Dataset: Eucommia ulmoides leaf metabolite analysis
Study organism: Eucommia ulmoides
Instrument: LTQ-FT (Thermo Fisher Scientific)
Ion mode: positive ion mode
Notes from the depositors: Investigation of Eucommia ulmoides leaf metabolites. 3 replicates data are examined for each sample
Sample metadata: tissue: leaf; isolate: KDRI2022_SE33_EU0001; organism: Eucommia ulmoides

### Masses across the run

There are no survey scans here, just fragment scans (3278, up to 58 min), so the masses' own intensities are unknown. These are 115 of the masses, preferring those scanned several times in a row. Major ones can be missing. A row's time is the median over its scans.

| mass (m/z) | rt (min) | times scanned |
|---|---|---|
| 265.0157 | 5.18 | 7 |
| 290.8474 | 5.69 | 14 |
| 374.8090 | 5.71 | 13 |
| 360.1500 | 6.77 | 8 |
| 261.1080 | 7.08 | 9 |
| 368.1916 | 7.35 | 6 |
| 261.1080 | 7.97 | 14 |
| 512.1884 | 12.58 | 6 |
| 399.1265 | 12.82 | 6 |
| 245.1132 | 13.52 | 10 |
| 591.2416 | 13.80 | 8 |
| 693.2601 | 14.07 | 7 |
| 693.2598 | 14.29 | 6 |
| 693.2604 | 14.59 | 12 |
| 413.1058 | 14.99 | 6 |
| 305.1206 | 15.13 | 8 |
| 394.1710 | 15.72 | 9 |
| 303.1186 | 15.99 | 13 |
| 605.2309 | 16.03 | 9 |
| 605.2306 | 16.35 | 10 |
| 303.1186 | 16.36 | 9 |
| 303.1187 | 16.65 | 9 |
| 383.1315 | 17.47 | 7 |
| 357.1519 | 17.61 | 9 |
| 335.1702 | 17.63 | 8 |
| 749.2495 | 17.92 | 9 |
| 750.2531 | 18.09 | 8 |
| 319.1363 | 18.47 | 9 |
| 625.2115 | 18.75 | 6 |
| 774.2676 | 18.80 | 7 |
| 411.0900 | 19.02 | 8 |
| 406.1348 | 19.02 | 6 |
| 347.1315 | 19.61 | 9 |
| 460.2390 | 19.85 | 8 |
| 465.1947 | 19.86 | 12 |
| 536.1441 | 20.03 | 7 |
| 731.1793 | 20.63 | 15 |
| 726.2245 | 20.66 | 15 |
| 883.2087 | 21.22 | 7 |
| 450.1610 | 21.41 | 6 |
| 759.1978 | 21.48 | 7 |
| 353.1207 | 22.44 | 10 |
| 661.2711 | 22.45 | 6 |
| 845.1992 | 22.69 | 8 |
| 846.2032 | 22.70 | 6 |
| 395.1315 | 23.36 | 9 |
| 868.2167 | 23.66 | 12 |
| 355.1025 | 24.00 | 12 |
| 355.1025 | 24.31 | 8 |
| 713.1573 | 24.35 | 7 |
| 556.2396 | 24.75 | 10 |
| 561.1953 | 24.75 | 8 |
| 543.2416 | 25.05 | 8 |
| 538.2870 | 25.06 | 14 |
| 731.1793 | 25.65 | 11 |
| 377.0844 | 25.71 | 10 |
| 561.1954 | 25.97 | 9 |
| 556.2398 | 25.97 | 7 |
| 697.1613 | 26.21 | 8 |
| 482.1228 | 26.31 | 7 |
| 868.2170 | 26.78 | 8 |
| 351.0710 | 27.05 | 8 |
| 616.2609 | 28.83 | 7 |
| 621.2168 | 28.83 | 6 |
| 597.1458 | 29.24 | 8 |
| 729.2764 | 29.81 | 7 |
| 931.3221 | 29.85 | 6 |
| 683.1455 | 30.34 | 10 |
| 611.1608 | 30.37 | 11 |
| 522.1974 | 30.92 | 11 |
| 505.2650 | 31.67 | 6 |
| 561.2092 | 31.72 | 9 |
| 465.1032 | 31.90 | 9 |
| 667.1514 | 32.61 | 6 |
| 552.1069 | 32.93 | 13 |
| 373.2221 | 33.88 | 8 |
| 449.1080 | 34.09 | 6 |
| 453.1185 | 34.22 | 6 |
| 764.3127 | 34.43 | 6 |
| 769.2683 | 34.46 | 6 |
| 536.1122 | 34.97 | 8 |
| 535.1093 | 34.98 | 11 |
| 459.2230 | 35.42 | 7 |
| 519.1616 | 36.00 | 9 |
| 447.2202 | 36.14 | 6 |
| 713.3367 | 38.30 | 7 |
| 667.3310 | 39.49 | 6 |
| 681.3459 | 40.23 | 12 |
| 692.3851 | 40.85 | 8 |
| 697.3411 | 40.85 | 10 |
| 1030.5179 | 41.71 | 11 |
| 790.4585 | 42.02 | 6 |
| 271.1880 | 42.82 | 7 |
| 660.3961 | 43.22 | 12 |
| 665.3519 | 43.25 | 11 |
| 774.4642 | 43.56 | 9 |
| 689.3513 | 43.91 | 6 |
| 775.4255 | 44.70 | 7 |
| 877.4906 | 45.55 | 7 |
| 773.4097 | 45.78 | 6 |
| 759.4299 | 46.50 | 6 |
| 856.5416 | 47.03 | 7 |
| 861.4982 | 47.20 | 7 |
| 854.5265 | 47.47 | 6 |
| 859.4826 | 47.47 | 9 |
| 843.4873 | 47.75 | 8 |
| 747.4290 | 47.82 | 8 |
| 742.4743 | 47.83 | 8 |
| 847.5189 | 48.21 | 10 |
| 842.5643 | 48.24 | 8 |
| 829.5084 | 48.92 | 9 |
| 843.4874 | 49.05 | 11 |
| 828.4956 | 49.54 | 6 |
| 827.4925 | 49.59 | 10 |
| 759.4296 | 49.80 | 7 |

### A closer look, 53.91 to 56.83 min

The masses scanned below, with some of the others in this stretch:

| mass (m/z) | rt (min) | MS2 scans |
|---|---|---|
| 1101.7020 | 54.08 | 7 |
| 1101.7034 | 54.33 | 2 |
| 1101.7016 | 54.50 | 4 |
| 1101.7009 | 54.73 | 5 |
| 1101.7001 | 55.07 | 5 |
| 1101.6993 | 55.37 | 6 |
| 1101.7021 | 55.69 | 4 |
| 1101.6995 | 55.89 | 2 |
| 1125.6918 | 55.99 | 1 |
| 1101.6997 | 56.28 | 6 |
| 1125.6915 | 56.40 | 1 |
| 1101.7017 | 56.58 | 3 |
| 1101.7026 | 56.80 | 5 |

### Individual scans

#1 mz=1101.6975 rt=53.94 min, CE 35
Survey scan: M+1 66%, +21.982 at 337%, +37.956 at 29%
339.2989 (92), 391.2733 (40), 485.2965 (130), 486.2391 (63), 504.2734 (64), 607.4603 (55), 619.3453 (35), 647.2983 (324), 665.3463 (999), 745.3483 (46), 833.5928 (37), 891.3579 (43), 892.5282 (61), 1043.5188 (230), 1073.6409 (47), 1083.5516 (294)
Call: Tentatively Aureobasidin A, CCC(C)C1NC(=O)C2CCCN2C(=O)C(Cc2ccccc2)N(C)C(=O)C(Cc2ccccc2)NC(=O)C(C(C)C)N(C)C(=O)C(C(C)CC)OC(=O)C(C(C)(C)O)N(C)C(=O)C(CC(C)C)NC(=O)C(C(C)C)N(C)C1=O or a related isomer (C60H92N8O11, [M+H]+). Likely class: Peptidomimetics. This scan alone may not settle the call.

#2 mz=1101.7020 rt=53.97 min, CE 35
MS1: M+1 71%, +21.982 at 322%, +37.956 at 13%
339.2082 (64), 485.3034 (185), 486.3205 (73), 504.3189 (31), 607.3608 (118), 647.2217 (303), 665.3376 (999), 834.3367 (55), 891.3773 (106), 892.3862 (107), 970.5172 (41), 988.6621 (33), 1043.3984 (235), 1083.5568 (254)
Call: Tentatively Aureobasidin A, CCC(C)C1NC(=O)C2CCCN2C(=O)C(Cc2ccccc2)N(C)C(=O)C(Cc2ccccc2)NC(=O)C(C(C)C)N(C)C(=O)C(C(C)CC)OC(=O)C(C(C)(C)O)N(C)C(=O)C(CC(C)C)NC(=O)C(C(C)C)N(C)C1=O or a related isomer (C60H92N8O11, [M+H]+).

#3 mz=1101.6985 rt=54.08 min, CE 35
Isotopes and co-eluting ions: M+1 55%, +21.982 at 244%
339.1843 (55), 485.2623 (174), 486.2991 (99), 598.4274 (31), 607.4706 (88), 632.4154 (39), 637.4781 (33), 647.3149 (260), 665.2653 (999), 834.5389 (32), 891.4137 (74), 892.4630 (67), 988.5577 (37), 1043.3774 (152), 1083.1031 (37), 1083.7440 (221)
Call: Tentatively Aureobasidin A, CCC(C)C1NC(=O)C2CCCN2C(=O)C(Cc2ccccc2)N(C)C(=O)C(Cc2ccccc2)NC(=O)C(C(C)C)N(C)C(=O)C(C(C)CC)OC(=O)C(C(C)(C)O)N(C)C(=O)C(CC(C)C)NC(=O)C(C(C)C)N(C)C1=O or a related isomer (C60H92N8O11, [M+H]+).

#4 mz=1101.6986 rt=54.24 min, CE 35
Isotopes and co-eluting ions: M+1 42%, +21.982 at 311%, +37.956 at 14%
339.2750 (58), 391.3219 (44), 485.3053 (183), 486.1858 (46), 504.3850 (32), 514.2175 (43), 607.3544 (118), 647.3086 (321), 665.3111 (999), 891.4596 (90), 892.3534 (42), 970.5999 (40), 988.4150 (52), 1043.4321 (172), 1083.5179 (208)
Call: Tentatively Aureobasidin A, CCC(C)C1NC(=O)C2CCCN2C(=O)C(Cc2ccccc2)N(C)C(=O)C(Cc2ccccc2)NC(=O)C(C(C)C)N(C)C(=O)C(C(C)CC)OC(=O)C(C(C)(C)O)N(C)C(=O)C(CC(C)C)NC(=O)C(C(C)C)N(C)C1=O or a related isomer (C60H92N8O11, [M+H]+).
Peak formulas, by exact mass:
339.2750 = C18H35N4O2+
891.4596 = C45H63N8O11+

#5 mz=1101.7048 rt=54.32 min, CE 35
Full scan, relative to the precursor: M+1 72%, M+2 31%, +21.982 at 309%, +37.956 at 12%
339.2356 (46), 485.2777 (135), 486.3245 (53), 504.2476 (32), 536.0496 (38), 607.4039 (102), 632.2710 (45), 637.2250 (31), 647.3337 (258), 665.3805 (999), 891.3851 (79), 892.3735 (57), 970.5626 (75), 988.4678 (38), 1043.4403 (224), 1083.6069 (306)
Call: Tentatively Aureobasidin A, CCC(C)C1NC(=O)C2CCCN2C(=O)C(Cc2ccccc2)N(C)C(=O)C(Cc2ccccc2)NC(=O)C(C(C)C)N(C)C(=O)C(C(C)CC)OC(=O)C(C(C)(C)O)N(C)C(=O)C(CC(C)C)NC(=O)C(C(C)C)N(C)C1=O or a related isomer (C60H92N8O11, [M+H]+).

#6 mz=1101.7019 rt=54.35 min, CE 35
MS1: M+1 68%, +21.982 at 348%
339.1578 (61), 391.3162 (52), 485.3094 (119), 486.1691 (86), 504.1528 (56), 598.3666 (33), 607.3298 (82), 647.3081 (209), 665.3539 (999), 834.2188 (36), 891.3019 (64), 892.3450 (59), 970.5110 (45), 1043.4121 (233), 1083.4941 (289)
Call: Tentatively Aureobasidin A, CCC(C)C1NC(=O)C2CCCN2C(=O)C(Cc2ccccc2)N(C)C(=O)C(Cc2ccccc2)NC(=O)C(C(C)C)N(C)C(=O)C(C(C)CC)OC(=O)C(C(C)(C)O)N(C)C(=O)C(CC(C)C)NC(=O)C(C(C)C)N(C)C1=O or a related isomer (C60H92N8O11, [M+H]+).

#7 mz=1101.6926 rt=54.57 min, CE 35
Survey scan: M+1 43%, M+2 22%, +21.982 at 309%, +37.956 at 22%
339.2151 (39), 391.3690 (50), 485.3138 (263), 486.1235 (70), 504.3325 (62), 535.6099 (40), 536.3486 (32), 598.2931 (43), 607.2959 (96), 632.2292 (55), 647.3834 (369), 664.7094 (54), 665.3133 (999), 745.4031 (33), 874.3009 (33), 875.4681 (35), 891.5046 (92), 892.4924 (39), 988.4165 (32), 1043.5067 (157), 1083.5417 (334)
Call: Tentatively Aureobasidin A, CCC(C)C1NC(=O)C2CCCN2C(=O)C(Cc2ccccc2)N(C)C(=O)C(Cc2ccccc2)NC(=O)C(C(C)C)N(C)C(=O)C(C(C)CC)OC(=O)C(C(C)(C)O)N(C)C(=O)C(CC(C)C)NC(=O)C(C(C)C)N(C)C1=O or a related isomer (C60H92N8O11, [M+H]+).
Peak formulas, by exact mass:
391.3690 = C25H47N2O+

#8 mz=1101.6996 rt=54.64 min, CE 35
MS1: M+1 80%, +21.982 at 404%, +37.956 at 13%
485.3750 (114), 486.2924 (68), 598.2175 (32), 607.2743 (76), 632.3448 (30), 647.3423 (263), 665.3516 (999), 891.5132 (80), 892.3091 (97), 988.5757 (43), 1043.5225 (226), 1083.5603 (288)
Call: Tentatively Aureobasidin A, CCC(C)C1NC(=O)C2CCCN2C(=O)C(Cc2ccccc2)N(C)C(=O)C(Cc2ccccc2)NC(=O)C(C(C)C)N(C)C(=O)C(C(C)CC)OC(=O)C(C(C)(C)O)N(C)C(=O)C(CC(C)C)NC(=O)C(C(C)C)N(C)C1=O or a related isomer (C60H92N8O11, [M+H]+).
Peak formulas, by exact mass:
891.5132 = C49H71N4O11+
988.5757 = C53H78N7O11+

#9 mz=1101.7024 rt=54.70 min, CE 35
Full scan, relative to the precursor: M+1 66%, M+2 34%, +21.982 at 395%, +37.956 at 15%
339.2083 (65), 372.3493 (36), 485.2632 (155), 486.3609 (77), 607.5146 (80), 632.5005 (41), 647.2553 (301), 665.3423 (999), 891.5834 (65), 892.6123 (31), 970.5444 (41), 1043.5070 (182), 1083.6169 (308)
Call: Tentatively Aureobasidin A, CCC(C)C1NC(=O)C2CCCN2C(=O)C(Cc2ccccc2)N(C)C(=O)C(Cc2ccccc2)NC(=O)C(C(C)C)N(C)C(=O)C(C(C)CC)OC(=O)C(C(C)(C)O)N(C)C(=O)C(CC(C)C)NC(=O)C(C(C)C)N(C)C1=O or a related isomer (C60H92N8O11, [M+H]+).

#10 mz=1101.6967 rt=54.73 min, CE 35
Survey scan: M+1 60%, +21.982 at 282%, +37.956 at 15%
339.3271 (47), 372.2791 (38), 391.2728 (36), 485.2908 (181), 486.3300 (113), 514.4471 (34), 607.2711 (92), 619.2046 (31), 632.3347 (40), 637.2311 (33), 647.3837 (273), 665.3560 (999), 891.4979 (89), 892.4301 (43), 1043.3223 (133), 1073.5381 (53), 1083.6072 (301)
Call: Tentatively Aureobasidin A, CCC(C)C1NC(=O)C2CCCN2C(=O)C(Cc2ccccc2)N(C)C(=O)C(Cc2ccccc2)NC(=O)C(C(C)C)N(C)C(=O)C(C(C)CC)OC(=O)C(C(C)(C)O)N(C)C(=O)C(CC(C)C)NC(=O)C(C(C)C)N(C)C1=O or a related isomer (C60H92N8O11, [M+H]+).
Peak formulas, by exact mass:
339.3271 = C22H43O2+
891.4979 = C46H67N8O10+

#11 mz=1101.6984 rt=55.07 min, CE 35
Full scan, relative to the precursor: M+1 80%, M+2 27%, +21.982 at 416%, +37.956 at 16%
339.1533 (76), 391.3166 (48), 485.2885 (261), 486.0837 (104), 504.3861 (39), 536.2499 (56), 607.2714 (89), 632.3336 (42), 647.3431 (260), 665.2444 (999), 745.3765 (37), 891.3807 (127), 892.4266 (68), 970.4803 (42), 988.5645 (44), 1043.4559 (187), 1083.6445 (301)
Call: Tentatively Aureobasidin A, CCC(C)C1NC(=O)C2CCCN2C(=O)C(Cc2ccccc2)N(C)C(=O)C(Cc2ccccc2)NC(=O)C(C(C)C)N(C)C(=O)C(C(C)CC)OC(=O)C(C(C)(C)O)N(C)C(=O)C(CC(C)C)NC(=O)C(C(C)C)N(C)C1=O or a related isomer (C60H92N8O11, [M+H]+).
Peak formulas, by exact mass:
665.2444 = C33H37N4O11+

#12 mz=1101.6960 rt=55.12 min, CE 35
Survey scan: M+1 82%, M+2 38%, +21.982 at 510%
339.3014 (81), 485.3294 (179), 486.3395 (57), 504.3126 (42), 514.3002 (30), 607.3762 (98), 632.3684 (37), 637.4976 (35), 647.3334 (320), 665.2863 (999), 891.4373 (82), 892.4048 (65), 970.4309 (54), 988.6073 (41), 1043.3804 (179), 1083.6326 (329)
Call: Tentatively Aureobasidin A, CCC(C)C1NC(=O)C2CCCN2C(=O)C(Cc2ccccc2)N(C)C(=O)C(Cc2ccccc2)NC(=O)C(C(C)C)N(C)C(=O)C(C(C)CC)OC(=O)C(C(C)(C)O)N(C)C(=O)C(CC(C)C)NC(=O)C(C(C)C)N(C)C1=O or a related isomer (C60H92N8O11, [M+H]+).

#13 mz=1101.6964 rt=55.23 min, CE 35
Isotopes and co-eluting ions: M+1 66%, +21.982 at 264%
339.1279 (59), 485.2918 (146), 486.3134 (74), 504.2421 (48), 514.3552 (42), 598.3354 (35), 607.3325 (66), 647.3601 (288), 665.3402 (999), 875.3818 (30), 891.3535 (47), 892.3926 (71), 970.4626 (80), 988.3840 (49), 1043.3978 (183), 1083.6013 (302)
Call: Tentatively Aureobasidin A, CCC(C)C1NC(=O)C2CCCN2C(=O)C(Cc2ccccc2)N(C)C(=O)C(Cc2ccccc2)NC(=O)C(C(C)C)N(C)C(=O)C(C(C)CC)OC(=O)C(C(C)(C)O)N(C)C(=O)C(CC(C)C)NC(=O)C(C(C)C)N(C)C1=O or a related isomer (C60H92N8O11, [M+H]+).

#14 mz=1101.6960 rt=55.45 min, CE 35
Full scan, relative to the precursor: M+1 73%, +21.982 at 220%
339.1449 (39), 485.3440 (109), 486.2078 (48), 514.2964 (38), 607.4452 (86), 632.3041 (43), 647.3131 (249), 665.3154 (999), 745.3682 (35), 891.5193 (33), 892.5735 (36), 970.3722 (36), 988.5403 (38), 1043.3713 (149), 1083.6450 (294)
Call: Tentatively Aureobasidin A, CCC(C)C1NC(=O)C2CCCN2C(=O)C(Cc2ccccc2)N(C)C(=O)C(Cc2ccccc2)NC(=O)C(C(C)C)N(C)C(=O)C(C(C)CC)OC(=O)C(C(C)(C)O)N(C)C(=O)C(CC(C)C)NC(=O)C(C(C)C)N(C)C1=O or a related isomer (C60H92N8O11, [M+H]+).

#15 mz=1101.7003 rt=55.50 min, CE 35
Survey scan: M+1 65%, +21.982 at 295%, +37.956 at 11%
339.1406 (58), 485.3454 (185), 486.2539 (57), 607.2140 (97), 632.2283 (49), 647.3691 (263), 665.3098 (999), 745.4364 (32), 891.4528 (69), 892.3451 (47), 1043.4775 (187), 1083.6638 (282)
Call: Tentatively Aureobasidin A, CCC(C)C1NC(=O)C2CCCN2C(=O)C(Cc2ccccc2)N(C)C(=O)C(Cc2ccccc2)NC(=O)C(C(C)C)N(C)C(=O)C(C(C)CC)OC(=O)C(C(C)(C)O)N(C)C(=O)C(CC(C)C)NC(=O)C(C(C)C)N(C)C1=O or a related isomer (C60H92N8O11, [M+H]+).
Peak formulas, by exact mass:
891.4528 = C45H63N8O11+

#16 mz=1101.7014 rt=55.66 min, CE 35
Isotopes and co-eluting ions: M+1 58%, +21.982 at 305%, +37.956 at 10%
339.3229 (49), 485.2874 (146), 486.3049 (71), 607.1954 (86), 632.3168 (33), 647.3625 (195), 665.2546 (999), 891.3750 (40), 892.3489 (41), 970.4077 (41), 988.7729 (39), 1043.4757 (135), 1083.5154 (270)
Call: Tentatively Aureobasidin A, CCC(C)C1NC(=O)C2CCCN2C(=O)C(Cc2ccccc2)N(C)C(=O)C(Cc2ccccc2)NC(=O)C(C(C)C)N(C)C(=O)C(C(C)CC)OC(=O)C(C(C)(C)O)N(C)C(=O)C(CC(C)C)NC(=O)C(C(C)C)N(C)C1=O or a related isomer (C60H92N8O11, [M+H]+).
Peak formulas, by exact mass:
665.2546 = C32H37N6O10+

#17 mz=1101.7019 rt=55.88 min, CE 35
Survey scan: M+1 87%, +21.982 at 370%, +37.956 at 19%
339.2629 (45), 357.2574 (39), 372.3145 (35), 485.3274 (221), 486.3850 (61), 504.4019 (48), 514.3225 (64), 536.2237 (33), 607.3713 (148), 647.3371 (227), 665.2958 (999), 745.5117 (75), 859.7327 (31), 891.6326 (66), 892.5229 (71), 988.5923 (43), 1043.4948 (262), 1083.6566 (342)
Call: Tentatively Aureobasidin A, CCC(C)C1NC(=O)C2CCCN2C(=O)C(Cc2ccccc2)N(C)C(=O)C(Cc2ccccc2)NC(=O)C(C(C)C)N(C)C(=O)C(C(C)CC)OC(=O)C(C(C)(C)O)N(C)C(=O)C(CC(C)C)NC(=O)C(C(C)C)N(C)C1=O or a related isomer (C60H92N8O11, [M+H]+).

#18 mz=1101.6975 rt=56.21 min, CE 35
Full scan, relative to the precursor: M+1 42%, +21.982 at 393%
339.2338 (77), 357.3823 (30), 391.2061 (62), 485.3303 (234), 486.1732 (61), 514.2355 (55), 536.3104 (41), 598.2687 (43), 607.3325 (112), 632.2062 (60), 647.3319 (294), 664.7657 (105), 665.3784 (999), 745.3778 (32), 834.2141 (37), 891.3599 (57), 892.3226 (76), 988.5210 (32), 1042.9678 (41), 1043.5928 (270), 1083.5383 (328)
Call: Tentatively Aureobasidin A, CCC(C)C1NC(=O)C2CCCN2C(=O)C(Cc2ccccc2)N(C)C(=O)C(Cc2ccccc2)NC(=O)C(C(C)C)N(C)C(=O)C(C(C)CC)OC(=O)C(C(C)(C)O)N(C)C(=O)C(CC(C)C)NC(=O)C(C(C)C)N(C)C1=O or a related isomer (C60H92N8O11, [M+H]+).
Peak formulas, by exact mass:
632.2062 = C30H30N7O9+

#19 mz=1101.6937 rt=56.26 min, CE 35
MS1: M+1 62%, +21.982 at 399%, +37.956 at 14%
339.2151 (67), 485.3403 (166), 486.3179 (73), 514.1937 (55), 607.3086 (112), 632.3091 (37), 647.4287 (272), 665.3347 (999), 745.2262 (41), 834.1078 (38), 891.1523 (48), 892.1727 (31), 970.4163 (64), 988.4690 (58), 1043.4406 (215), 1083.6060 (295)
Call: Tentatively Aureobasidin A, CCC(C)C1NC(=O)C2CCCN2C(=O)C(Cc2ccccc2)N(C)C(=O)C(Cc2ccccc2)NC(=O)C(C(C)C)N(C)C(=O)C(C(C)CC)OC(=O)C(C(C)(C)O)N(C)C(=O)C(CC(C)C)NC(=O)C(C(C)C)N(C)C1=O or a related isomer (C60H92N8O11, [M+H]+).

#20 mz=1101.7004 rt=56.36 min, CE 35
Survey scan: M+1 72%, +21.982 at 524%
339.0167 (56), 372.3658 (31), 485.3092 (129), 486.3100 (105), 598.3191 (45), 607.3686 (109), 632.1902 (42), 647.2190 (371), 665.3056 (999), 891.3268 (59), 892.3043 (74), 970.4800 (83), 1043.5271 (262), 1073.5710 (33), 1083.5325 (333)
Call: Tentatively Aureobasidin A, CCC(C)C1NC(=O)C2CCCN2C(=O)C(Cc2ccccc2)N(C)C(=O)C(Cc2ccccc2)NC(=O)C(C(C)C)N(C)C(=O)C(C(C)CC)OC(=O)C(C(C)(C)O)N(C)C(=O)C(CC(C)C)NC(=O)C(C(C)C)N(C)C1=O or a related isomer (C60H92N8O11, [M+H]+).
Peak formulas, by exact mass:
632.1902 = C32H30N3O11+

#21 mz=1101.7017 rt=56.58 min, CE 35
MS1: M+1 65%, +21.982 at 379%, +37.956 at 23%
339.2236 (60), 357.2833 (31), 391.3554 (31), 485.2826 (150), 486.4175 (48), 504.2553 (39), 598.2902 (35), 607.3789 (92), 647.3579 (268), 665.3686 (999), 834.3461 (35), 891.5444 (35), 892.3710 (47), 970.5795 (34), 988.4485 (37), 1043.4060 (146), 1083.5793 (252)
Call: Tentatively Aureobasidin A, CCC(C)C1NC(=O)C2CCCN2C(=O)C(Cc2ccccc2)N(C)C(=O)C(Cc2ccccc2)NC(=O)C(C(C)C)N(C)C(=O)C(C(C)CC)OC(=O)C(C(C)(C)O)N(C)C(=O)C(CC(C)C)NC(=O)C(C(C)C)N(C)C1=O or a related isomer (C60H92N8O11, [M+H]+).

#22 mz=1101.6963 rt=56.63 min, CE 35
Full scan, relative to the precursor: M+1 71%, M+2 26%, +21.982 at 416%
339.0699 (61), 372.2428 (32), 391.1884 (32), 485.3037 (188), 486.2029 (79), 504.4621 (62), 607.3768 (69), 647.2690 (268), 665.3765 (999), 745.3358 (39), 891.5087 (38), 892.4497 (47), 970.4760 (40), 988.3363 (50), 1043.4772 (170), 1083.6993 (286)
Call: Tentatively Aureobasidin A, CCC(C)C1NC(=O)C2CCCN2C(=O)C(Cc2ccccc2)N(C)C(=O)C(Cc2ccccc2)NC(=O)C(C(C)C)N(C)C(=O)C(C(C)CC)OC(=O)C(C(C)(C)O)N(C)C(=O)C(CC(C)C)NC(=O)C(C(C)C)N(C)C1=O or a related isomer (C60H92N8O11, [M+H]+).

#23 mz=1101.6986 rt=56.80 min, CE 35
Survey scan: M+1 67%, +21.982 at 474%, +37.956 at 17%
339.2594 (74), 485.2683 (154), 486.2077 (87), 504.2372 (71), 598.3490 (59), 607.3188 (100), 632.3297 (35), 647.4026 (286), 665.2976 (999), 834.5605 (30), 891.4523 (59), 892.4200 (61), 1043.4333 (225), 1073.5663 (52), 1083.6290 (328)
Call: Tentatively Aureobasidin A, CCC(C)C1NC(=O)C2CCCN2C(=O)C(Cc2ccccc2)N(C)C(=O)C(Cc2ccccc2)NC(=O)C(C(C)C)N(C)C(=O)C(C(C)CC)OC(=O)C(C(C)(C)O)N(C)C(=O)C(CC(C)C)NC(=O)C(C(C)C)N(C)C1=O or a related isomer (C60H92N8O11, [M+H]+).
Peak formulas, by exact mass:
891.4523 = C45H63N8O11+

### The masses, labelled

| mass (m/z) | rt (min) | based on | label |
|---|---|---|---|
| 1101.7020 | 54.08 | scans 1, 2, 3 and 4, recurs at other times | tentatively Aureobasidin A or an isomer, C60H92N8O11 [M+H]+ (perhaps background, or a peak's tail) |
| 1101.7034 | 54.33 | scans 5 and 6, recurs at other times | tentatively Aureobasidin A or an isomer, C60H92N8O11 [M+H]+ (perhaps background, or a peak's tail) |
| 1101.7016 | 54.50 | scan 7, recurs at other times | tentatively Aureobasidin A or an isomer, C60H92N8O11 [M+H]+ (perhaps background, or a peak's tail) |
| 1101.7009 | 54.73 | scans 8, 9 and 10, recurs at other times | tentatively Aureobasidin A or an isomer, C60H92N8O11 [M+H]+ (perhaps background, or a peak's tail) |
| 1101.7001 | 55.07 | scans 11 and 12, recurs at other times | tentatively Aureobasidin A or an isomer, C60H92N8O11 [M+H]+ (perhaps background, or a peak's tail) |
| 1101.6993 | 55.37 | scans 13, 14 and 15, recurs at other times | tentatively Aureobasidin A or an isomer, C60H92N8O11 [M+H]+ (perhaps background, or a peak's tail) |
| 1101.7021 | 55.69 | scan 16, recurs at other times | tentatively Aureobasidin A or an isomer, C60H92N8O11 [M+H]+ (perhaps background, or a peak's tail) |
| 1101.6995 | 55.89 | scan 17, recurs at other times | tentatively Aureobasidin A or an isomer, C60H92N8O11 [M+H]+ (perhaps background, or a peak's tail) |
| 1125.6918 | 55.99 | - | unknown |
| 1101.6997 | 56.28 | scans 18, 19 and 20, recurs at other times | tentatively Aureobasidin A or an isomer, C60H92N8O11 [M+H]+ (perhaps background, or a peak's tail) |
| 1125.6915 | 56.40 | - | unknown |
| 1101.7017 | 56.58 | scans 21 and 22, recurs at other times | tentatively Aureobasidin A or an isomer, C60H92N8O11 [M+H]+ (perhaps background, or a peak's tail) |
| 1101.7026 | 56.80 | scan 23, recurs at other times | tentatively Aureobasidin A or an isomer, C60H92N8O11 [M+H]+ (perhaps background, or a peak's tail) |